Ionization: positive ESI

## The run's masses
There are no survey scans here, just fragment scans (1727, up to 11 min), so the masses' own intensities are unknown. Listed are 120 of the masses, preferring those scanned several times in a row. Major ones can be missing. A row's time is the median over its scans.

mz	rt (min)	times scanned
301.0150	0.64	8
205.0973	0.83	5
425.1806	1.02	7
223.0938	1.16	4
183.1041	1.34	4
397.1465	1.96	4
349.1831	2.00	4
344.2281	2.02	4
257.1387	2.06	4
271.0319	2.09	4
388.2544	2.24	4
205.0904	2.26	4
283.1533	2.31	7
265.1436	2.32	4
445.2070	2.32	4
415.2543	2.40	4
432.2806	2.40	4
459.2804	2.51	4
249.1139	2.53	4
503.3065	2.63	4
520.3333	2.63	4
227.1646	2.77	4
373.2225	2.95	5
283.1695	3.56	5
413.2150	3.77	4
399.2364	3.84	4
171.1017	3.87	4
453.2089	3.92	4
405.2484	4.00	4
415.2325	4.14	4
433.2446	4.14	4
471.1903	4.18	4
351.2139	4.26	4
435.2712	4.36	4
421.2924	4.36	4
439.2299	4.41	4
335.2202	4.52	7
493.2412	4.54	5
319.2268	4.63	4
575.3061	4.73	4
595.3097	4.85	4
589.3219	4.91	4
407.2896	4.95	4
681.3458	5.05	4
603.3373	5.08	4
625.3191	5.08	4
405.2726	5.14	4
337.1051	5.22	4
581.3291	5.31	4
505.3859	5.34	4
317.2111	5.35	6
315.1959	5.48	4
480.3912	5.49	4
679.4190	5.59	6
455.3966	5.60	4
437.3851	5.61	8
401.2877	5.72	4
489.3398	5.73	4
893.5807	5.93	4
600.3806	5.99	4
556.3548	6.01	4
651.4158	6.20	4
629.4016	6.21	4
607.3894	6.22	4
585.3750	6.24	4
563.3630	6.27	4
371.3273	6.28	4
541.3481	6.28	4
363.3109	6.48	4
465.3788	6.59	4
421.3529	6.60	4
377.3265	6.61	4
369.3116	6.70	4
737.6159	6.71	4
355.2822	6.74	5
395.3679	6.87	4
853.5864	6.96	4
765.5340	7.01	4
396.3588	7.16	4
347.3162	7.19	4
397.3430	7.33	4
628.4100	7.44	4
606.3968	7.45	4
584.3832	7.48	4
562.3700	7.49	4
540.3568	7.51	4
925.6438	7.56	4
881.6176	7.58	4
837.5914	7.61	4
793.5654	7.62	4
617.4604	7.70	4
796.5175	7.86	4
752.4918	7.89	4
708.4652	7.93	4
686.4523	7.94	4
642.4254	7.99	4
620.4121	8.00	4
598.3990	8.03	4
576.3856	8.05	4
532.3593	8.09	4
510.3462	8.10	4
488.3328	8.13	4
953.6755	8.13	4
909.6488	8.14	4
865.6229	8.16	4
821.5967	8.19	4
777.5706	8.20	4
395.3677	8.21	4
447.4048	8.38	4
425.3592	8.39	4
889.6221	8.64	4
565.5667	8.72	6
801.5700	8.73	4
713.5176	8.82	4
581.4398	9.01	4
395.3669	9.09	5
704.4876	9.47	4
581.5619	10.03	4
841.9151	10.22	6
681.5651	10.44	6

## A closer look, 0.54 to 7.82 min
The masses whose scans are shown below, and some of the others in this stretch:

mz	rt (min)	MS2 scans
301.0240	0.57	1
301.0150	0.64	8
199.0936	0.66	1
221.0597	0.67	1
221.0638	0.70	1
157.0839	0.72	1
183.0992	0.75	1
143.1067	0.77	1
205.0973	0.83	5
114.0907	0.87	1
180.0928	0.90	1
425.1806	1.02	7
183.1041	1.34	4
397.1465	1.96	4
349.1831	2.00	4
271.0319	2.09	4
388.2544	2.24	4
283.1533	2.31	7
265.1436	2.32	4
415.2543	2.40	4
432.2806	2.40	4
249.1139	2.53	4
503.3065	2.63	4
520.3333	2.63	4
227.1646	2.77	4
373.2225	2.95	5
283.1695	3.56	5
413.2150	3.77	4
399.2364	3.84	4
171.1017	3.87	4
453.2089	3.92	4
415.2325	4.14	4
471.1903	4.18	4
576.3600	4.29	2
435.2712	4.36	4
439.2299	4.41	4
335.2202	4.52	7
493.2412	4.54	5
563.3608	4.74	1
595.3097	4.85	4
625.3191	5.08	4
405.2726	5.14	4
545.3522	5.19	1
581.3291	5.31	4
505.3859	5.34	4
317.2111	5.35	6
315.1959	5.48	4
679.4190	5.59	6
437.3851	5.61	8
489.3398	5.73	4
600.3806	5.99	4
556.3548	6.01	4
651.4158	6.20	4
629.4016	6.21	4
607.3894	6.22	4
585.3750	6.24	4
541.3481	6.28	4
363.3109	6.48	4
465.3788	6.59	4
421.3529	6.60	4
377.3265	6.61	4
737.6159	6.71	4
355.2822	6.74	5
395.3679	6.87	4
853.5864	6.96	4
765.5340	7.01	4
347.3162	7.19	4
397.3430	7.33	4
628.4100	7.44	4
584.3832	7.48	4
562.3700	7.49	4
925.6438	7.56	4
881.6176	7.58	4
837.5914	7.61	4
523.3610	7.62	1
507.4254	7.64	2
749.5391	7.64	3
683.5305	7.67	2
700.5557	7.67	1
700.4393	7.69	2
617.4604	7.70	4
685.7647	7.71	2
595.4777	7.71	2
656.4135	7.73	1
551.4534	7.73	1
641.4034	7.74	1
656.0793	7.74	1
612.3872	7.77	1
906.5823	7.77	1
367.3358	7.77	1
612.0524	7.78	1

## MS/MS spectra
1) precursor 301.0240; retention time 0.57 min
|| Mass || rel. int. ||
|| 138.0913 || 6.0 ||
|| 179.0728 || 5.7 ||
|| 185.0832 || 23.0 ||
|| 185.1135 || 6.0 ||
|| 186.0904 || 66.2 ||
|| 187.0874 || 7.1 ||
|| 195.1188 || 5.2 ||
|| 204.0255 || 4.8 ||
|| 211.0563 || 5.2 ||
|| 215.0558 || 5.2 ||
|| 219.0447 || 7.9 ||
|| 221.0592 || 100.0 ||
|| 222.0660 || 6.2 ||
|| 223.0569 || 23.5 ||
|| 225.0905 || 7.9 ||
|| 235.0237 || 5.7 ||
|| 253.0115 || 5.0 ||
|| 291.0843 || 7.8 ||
Candidate ion formulas, none certain: C12H14ClN2OS2+, score 0.13. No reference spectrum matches.

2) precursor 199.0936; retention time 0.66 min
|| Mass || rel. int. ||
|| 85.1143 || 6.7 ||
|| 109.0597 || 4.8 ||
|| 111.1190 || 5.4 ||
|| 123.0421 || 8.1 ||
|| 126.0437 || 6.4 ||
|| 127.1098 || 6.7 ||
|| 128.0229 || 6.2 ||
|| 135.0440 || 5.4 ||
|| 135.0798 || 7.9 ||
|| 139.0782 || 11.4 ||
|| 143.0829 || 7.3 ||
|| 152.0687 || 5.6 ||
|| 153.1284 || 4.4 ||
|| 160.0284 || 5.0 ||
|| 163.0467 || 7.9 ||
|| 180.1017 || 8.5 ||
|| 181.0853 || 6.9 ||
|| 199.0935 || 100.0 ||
Ion formula probably C8H16NaO4+. A better scan would help confirm this.

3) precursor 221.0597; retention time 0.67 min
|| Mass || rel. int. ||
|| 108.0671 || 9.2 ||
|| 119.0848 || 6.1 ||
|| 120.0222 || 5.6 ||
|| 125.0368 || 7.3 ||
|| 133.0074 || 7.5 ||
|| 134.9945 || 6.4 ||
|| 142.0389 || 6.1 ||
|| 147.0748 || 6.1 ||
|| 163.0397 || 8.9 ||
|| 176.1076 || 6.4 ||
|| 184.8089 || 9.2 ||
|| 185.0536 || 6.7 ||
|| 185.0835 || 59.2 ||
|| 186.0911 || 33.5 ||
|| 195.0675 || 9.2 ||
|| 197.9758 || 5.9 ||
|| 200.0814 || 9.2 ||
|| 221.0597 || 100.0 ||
Ion formula C10H10ClN4+; adduct and structure open. A better scan would help confirm this.

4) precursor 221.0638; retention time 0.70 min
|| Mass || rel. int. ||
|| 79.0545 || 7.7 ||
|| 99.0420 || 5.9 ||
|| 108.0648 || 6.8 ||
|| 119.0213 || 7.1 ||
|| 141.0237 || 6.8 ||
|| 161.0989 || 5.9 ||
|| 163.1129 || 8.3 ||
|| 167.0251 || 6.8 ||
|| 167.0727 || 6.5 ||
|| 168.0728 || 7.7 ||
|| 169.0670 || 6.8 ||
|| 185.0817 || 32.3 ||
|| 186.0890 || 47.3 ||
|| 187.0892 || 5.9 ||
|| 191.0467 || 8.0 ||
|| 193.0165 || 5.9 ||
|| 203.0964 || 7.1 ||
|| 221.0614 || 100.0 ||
By mass alone: 79.0545 C6H7+. Formula: undetermined. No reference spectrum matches.

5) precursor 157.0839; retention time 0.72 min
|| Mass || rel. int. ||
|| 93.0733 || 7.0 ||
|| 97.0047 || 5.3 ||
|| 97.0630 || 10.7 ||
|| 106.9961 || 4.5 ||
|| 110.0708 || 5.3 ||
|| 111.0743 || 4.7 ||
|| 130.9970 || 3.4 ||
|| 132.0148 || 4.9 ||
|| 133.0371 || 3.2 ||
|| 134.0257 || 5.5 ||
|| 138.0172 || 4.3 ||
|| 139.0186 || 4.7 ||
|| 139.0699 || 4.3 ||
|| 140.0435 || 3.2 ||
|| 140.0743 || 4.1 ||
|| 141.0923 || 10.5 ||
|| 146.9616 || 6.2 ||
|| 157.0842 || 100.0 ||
Ion formula probably C6H14NaO3+. This ion alone may not settle the call.

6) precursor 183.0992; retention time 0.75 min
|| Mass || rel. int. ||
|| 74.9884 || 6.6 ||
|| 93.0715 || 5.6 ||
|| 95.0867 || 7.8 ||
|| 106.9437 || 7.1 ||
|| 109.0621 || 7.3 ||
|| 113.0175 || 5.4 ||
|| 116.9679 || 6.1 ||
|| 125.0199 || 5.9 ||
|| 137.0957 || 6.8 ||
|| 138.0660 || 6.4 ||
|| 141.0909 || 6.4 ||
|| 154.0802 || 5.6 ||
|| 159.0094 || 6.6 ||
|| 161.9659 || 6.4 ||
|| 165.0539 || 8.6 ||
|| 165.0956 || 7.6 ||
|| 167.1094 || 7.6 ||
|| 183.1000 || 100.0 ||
Reads as inorganic or metal-containing ion. A better scan would help confirm this.

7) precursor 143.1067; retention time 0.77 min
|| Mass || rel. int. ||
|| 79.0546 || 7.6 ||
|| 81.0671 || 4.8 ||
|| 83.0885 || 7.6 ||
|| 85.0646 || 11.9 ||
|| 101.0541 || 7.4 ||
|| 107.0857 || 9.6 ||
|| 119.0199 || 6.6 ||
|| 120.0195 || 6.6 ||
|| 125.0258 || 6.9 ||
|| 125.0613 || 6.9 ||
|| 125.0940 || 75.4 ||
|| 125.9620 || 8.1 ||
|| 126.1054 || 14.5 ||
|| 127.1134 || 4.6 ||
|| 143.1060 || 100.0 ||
Ion formula C8H15O2+; adduct and structure open. A better scan would help confirm this.

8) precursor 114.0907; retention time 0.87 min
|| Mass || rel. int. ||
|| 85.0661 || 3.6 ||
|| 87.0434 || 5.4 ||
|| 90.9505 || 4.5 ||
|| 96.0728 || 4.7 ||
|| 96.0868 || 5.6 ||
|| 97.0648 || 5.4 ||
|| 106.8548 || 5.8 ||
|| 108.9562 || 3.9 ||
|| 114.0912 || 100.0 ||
Ion formula C6H12NO+; adduct and structure open. A better scan would help confirm this.

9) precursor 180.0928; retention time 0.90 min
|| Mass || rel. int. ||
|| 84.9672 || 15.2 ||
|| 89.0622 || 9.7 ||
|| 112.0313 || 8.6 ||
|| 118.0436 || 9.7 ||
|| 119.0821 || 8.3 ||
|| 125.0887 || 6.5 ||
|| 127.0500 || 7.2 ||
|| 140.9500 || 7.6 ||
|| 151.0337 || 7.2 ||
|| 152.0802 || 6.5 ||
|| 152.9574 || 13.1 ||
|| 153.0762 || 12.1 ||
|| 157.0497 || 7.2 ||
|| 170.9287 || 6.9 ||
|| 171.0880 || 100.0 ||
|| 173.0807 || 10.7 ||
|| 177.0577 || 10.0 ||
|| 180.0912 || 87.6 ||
Formula: undetermined. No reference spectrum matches.

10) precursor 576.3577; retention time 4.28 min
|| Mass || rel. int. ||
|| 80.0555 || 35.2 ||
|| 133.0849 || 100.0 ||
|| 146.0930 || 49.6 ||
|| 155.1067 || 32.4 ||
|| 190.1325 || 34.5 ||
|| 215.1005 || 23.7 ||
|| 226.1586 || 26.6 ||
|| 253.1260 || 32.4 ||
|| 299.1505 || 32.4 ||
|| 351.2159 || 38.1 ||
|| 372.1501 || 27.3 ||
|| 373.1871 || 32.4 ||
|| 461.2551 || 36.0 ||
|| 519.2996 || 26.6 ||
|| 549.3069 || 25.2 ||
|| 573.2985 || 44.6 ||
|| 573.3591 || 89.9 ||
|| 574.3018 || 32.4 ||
By mass alone: 155.1067 C9H15O2+. Formula: undetermined. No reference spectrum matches.

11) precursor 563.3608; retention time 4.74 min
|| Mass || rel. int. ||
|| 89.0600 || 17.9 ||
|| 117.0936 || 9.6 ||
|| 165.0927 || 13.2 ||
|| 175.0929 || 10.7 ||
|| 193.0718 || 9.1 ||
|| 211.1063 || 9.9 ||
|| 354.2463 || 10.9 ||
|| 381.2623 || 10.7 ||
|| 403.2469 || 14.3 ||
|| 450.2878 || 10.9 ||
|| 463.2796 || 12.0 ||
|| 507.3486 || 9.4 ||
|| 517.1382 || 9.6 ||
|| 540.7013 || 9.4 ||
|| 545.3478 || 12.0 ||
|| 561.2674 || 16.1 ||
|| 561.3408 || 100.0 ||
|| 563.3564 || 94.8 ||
Losses from the precursor: H2O to 545.3478. By mass alone: 89.0600 C4H9O2+. Commonly read as 89.0600 (polyethylene glycol unit), though other structures fit. Formula: undetermined. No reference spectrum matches.

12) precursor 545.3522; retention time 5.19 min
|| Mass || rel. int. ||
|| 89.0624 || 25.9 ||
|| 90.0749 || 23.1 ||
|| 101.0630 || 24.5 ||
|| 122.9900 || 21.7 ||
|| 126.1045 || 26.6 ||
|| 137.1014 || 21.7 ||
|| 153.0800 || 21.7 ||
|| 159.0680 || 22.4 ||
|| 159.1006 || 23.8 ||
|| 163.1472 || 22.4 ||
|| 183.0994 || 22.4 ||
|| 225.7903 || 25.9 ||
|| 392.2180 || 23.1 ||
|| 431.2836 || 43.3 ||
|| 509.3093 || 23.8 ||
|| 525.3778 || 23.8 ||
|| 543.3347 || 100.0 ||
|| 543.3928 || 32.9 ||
By mass alone: 163.1472 C12H19+. Formula: undetermined. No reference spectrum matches.

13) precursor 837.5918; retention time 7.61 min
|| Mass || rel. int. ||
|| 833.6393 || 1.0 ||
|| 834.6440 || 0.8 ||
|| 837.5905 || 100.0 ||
Ion formula probably C42H86NaO14+. This ion alone may not settle the call.

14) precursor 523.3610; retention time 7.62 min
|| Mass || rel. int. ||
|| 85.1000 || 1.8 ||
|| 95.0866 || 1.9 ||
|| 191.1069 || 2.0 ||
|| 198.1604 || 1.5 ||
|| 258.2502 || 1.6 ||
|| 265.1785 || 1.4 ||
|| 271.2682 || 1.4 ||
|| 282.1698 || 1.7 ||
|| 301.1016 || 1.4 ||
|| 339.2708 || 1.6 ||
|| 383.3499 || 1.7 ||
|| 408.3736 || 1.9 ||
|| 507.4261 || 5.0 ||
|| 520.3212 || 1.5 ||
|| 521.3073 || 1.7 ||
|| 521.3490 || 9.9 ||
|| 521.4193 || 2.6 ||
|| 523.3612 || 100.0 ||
Ion formula probably C28H52NaO7+. A better scan would help confirm this.

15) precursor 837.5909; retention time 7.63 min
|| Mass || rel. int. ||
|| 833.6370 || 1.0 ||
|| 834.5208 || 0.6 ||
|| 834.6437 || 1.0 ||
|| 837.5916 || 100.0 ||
Ion formula probably C42H86NaO14+. This ion alone may not settle the call.

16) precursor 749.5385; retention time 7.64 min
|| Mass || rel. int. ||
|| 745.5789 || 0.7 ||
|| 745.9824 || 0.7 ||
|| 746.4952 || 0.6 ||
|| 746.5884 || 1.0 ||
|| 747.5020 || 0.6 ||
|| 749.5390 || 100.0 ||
Ion formula probably C38H78NaO12+. This ion alone may not settle the call.

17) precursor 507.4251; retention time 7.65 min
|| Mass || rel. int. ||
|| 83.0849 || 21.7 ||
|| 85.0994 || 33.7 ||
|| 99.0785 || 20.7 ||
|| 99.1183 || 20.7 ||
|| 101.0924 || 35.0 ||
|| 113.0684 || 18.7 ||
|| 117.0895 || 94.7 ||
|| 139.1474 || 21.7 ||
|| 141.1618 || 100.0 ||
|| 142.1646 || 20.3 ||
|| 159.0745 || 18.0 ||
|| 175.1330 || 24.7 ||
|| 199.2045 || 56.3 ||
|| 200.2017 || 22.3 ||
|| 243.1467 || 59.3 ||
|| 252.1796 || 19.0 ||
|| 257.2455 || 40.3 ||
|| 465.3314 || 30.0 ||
Ion formula probably C28H59O7+. A better scan would help confirm this. Some main peaks are unassigned, so the spectrum may be mixed.

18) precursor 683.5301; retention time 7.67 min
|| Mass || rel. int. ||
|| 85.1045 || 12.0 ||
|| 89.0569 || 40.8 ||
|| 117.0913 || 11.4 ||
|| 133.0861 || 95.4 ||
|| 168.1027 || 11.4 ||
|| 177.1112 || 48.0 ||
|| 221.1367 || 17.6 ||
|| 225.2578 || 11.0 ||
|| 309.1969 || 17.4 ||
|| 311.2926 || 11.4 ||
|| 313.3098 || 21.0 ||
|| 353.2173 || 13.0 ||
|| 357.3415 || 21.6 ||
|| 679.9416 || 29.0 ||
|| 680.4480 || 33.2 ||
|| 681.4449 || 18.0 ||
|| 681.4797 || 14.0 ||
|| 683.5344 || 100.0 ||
By mass alone: 133.0861 C6H13O3+, 117.0913 C6H13O2+. Commonly read as 133.0861 (polyethylene glycol unit), though other structures fit. Formula: undetermined. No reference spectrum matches.

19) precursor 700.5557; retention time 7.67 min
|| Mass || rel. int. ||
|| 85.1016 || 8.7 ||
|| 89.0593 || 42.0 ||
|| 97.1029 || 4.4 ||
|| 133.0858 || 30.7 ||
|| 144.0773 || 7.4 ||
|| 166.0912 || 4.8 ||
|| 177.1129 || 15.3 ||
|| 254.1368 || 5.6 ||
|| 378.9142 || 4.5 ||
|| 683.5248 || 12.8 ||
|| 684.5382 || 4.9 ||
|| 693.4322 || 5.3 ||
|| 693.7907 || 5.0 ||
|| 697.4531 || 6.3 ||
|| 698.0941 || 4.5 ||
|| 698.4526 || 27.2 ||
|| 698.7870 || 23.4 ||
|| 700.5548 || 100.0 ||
Likely CCCCCCCCCCCCCCCCOCCOCCOCCOCCOCCOCCOCCOCCOCCOCCO or a close isomer (C36H74O11, [M+NH4]+).

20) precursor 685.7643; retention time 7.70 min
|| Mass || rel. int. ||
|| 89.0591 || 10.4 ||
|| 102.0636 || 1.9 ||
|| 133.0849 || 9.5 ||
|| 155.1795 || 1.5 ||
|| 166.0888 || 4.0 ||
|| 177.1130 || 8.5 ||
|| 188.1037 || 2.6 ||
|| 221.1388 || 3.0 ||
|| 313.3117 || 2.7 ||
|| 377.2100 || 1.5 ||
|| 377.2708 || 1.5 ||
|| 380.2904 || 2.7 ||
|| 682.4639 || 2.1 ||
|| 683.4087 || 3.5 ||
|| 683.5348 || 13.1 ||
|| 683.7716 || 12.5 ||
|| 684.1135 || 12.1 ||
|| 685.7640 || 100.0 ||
By mass alone: 155.1795 C11H23+, 89.0591 C4H9O2+. Commonly read as 89.0591 (polyethylene glycol unit), though other structures fit. Formula: undetermined. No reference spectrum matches.

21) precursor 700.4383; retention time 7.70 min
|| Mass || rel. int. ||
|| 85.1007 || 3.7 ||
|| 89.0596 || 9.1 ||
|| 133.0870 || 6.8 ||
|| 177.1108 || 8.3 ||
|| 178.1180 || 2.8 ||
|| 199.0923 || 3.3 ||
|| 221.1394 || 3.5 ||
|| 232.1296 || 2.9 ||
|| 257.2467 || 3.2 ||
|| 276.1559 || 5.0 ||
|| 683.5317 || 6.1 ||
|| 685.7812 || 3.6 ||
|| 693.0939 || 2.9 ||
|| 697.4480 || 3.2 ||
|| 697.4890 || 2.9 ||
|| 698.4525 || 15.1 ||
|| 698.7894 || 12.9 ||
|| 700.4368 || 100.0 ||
By mass alone: 89.0596 C4H9O2+, 85.1007 C6H13+. Commonly read as 89.0596 (polyethylene glycol unit), though other structures fit. Formula: undetermined. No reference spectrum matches.

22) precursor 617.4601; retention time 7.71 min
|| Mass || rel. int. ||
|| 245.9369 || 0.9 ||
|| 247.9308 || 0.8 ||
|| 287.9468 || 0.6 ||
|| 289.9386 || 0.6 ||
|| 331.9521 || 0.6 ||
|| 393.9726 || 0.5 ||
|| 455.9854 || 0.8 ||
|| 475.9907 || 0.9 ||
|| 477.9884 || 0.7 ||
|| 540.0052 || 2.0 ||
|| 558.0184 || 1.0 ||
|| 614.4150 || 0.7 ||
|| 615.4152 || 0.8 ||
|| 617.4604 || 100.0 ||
Ion formula probably C32H66NaO9+. This ion alone may not settle the call.

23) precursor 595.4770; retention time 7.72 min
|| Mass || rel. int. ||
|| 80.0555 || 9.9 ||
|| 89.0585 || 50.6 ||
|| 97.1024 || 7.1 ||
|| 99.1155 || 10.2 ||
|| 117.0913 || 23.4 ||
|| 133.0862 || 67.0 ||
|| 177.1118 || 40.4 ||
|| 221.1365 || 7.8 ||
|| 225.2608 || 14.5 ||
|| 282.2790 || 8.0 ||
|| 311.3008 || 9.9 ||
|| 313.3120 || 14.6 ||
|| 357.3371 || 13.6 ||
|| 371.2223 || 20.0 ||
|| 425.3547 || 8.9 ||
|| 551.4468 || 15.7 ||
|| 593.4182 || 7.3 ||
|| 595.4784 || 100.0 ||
Ion formula probably C32H67O9+. A better scan would help confirm this.

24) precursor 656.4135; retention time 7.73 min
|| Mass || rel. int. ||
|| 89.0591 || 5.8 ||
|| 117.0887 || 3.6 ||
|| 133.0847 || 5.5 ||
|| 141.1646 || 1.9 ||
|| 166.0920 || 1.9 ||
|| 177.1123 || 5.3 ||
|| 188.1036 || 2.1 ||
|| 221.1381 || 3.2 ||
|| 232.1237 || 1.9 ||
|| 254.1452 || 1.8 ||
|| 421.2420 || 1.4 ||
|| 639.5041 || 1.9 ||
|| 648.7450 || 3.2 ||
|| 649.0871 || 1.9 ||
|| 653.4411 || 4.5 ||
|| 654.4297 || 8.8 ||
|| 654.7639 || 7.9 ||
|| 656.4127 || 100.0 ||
By mass alone: 89.0591 C4H9O2+. Commonly read as 89.0591 (polyethylene glycol unit), though other structures fit. Formula: undetermined. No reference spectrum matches.

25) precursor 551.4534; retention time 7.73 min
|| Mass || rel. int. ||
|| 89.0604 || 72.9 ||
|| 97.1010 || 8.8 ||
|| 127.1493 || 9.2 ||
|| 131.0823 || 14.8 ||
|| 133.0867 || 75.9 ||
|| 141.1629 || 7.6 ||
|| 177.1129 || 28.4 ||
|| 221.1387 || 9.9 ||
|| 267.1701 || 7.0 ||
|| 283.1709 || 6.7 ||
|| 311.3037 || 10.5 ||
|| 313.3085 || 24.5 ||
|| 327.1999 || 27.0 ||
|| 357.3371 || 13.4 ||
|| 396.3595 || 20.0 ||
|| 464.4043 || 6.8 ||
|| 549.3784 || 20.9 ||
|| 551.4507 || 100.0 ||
Ion formula C30H63O8+; adduct and structure open. A better scan would help confirm this.

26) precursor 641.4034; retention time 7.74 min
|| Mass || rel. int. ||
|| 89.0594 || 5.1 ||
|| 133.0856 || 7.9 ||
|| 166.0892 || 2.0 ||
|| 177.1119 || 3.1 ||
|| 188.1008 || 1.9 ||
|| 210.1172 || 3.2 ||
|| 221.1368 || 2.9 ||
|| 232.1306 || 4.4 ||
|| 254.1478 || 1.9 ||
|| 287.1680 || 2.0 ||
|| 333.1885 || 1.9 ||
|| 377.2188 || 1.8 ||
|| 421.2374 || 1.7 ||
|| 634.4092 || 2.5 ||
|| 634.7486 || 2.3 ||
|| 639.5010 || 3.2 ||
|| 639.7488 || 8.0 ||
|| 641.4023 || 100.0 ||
Ion formula probably C36H58NaO8+. A better scan would help confirm this.

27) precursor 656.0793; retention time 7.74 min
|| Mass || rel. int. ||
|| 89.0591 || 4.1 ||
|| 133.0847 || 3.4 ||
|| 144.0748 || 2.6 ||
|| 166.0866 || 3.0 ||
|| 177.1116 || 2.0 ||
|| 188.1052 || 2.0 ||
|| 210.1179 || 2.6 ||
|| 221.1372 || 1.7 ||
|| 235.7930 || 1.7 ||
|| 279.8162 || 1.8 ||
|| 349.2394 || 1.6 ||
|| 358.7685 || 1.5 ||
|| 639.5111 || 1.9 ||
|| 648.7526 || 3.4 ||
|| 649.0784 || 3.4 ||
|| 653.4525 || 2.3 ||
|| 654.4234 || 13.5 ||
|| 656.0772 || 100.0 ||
By mass alone: 166.0866 C9H12NO2+, 89.0591 C4H9O2+. Commonly read as 89.0591 (polyethylene glycol unit), though other structures fit. Formula: undetermined. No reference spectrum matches.

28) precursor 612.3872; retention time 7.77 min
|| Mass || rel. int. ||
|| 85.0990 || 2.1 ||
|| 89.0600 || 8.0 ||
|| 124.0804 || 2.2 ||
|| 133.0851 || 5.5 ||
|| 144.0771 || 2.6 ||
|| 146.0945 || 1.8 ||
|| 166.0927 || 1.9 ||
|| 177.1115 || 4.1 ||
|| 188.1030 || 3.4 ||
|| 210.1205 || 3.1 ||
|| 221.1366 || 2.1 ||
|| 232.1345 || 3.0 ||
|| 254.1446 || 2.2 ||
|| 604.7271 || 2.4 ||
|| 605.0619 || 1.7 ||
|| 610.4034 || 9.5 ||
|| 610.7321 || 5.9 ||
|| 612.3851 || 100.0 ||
By mass alone: 89.0600 C4H9O2+. Commonly read as 89.0600 (polyethylene glycol unit), though other structures fit. Formula: undetermined. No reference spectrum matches.

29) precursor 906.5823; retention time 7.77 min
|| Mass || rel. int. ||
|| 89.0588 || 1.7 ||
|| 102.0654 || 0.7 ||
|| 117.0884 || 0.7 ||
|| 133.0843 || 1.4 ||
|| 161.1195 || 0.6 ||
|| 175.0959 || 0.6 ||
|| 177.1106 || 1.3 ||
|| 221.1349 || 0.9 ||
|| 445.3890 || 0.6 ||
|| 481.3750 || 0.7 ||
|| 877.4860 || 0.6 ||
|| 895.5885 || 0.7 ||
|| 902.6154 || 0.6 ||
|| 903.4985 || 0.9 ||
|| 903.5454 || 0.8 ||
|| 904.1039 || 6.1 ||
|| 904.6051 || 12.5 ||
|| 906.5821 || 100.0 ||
By mass alone: 102.0654 C3H8N3O+, 89.0588 C4H9O2+. Formula: undetermined. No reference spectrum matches.

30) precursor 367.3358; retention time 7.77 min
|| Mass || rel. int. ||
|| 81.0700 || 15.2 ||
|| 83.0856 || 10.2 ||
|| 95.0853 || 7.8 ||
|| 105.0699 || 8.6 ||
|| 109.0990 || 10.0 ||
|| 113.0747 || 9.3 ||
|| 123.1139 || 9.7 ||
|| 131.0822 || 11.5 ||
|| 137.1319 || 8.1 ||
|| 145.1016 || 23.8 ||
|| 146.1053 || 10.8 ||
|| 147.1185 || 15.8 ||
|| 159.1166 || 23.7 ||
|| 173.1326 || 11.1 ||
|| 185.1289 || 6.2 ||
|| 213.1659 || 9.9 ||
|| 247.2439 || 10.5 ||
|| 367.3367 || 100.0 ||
Ion formula C27H43+; adduct and structure open.

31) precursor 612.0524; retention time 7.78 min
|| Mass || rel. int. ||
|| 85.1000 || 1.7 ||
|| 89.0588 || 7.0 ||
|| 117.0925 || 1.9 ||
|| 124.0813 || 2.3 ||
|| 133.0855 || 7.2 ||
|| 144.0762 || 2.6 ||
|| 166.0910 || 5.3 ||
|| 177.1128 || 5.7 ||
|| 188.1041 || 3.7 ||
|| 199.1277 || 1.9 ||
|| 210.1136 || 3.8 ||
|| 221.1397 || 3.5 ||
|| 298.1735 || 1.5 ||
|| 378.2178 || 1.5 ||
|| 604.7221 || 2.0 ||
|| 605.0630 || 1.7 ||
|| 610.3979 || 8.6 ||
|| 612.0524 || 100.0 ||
By mass alone: 144.0762 C5H10N3O2+, 133.0855 C6H13O3+, 89.0588 C4H9O2+. Commonly read as 133.0855 (polyethylene glycol unit), 89.0588 (polyethylene glycol unit), though other structures fit. Formula: undetermined. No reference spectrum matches.

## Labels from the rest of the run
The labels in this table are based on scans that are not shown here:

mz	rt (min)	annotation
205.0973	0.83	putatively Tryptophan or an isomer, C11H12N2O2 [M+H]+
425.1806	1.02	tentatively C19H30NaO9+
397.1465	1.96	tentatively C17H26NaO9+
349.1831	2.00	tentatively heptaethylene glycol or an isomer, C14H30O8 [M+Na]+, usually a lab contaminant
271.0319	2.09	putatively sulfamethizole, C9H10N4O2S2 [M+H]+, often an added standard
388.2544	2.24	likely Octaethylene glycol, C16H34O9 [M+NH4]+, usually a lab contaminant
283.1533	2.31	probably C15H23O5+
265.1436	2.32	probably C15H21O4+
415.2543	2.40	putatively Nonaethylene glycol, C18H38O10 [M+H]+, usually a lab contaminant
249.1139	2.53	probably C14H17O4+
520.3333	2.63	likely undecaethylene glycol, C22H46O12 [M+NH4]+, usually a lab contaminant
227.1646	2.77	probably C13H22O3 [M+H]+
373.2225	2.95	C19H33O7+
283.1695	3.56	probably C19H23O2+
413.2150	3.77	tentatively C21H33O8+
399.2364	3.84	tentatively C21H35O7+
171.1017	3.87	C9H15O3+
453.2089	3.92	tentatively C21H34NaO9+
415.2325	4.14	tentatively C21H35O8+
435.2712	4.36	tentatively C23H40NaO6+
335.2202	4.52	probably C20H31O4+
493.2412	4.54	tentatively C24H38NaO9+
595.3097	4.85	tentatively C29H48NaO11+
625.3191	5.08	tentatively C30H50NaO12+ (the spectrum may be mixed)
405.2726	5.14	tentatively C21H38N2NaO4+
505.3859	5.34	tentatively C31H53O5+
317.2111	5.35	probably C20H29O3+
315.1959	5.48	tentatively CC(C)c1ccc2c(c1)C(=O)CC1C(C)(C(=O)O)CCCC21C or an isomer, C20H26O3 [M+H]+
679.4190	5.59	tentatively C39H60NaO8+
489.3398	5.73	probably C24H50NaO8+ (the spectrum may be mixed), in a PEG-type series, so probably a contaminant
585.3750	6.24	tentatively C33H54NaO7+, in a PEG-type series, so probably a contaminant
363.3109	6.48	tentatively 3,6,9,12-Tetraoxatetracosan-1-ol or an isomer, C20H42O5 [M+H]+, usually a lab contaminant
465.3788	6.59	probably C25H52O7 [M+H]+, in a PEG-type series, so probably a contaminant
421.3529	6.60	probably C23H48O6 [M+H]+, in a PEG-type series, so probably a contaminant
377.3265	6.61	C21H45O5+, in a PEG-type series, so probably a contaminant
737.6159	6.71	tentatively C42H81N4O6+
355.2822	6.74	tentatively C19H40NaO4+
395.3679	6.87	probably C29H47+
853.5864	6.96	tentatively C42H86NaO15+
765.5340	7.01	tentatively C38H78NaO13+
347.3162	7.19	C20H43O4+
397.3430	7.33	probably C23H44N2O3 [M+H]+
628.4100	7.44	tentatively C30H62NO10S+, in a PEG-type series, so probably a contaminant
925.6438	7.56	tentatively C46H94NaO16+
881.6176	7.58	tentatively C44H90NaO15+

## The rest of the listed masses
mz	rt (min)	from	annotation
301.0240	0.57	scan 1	unknown
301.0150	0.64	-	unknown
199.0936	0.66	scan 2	tentatively C8H16NaO4+
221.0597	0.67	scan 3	probably C10H10ClN4+
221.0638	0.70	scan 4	unknown
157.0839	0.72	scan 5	tentatively C6H14NaO3+
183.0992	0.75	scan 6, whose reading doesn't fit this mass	unknown
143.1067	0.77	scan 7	probably C8H15O2+
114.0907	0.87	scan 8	probably C6H12NO+
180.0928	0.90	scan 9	unknown
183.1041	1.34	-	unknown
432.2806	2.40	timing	probably [M+NH4]+ of the molecule that gives 415.2543 (putatively Nonaethylene glycol), usually a lab contaminant
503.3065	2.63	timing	probably [M+H]+ of the molecule that gives 520.3333 (likely undecaethylene glycol), usually a lab contaminant
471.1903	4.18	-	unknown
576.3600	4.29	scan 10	unknown
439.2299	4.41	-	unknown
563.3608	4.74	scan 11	unknown
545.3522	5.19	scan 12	unknown
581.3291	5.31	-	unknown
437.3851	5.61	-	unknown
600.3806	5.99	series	likely an ethoxylated polymer, in a series with steps of C2H4O
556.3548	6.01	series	likely an ethoxylated polymer, in a series with steps of C2H4O
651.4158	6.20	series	likely an ethoxylated polymer, in a series with steps of C2H4O
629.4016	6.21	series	likely an ethoxylated polymer, in a series with steps of C2H4O
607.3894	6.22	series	likely an ethoxylated polymer, in a series with steps of C2H4O
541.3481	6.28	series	likely an ethoxylated polymer, in a series with steps of C2H4O
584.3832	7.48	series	likely an ethoxylated polymer, in a series with steps of C2H4O
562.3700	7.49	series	likely an ethoxylated polymer, in a series with steps of C2H4O
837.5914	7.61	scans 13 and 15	tentatively C42H86NaO14+
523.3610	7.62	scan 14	tentatively C28H52NaO7+
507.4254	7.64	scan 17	tentatively C28H59O7+ (the spectrum may be mixed), in a PEG-type series, so probably a contaminant
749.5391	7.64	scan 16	tentatively C38H78NaO12+
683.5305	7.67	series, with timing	probably [M+H]+ of the molecule that gives 700.5557 (C36H74O11), usually a lab contaminant
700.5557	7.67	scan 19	likely CCCCCCCCCCCCCCCCOCCOCCOCCOCCOCCOCCOCCOCCOCCOCCO or an isomer, C36H74O11 [M+NH4]+, usually a lab contaminant
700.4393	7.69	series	likely an ethoxylated polymer, in a series with steps of C2H4O
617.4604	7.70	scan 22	tentatively C32H66NaO9+
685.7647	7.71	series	likely an ethoxylated polymer, in a series with steps of C2H4O
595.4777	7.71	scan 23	tentatively C32H67O9+, in a PEG-type series, so probably a contaminant
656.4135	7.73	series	likely an ethoxylated polymer, in a series with steps of C2H4O
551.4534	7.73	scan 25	probably C30H63O8+, in a PEG-type series, so probably a contaminant
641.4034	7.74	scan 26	tentatively C36H58NaO8+
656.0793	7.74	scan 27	unknown
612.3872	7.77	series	likely an ethoxylated polymer, in a series with steps of C2H4O
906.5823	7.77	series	likely an ethoxylated polymer, in a series with steps of C2H4O
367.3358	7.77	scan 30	probably C27H43+
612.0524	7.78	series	likely an ethoxylated polymer, in a series with steps of C2H4O

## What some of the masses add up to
- At 2.40 min, 2 masses probably come from one molecule, putatively Nonaethylene glycol (C18H38O10), usually a lab contaminant: 415.2543 [M+H]+ and 432.2806 [M+NH4]+.
- At 2.63 min, 2 masses probably come from one molecule, likely undecaethylene glycol (C22H46O12), usually a lab contaminant: 520.3333 [M+NH4]+ and 503.3065 [M+H]+.
- At 7.67 min, 2 masses probably come from one molecule, likely CCCCCCCCCCCCCCCCOCCOCCOCCOCCOCCOCCOCCOCCOCCOCCO or an isomer (C36H74O11), usually a lab contaminant: 700.5557 [M+NH4]+ and 683.5305 [M+H]+.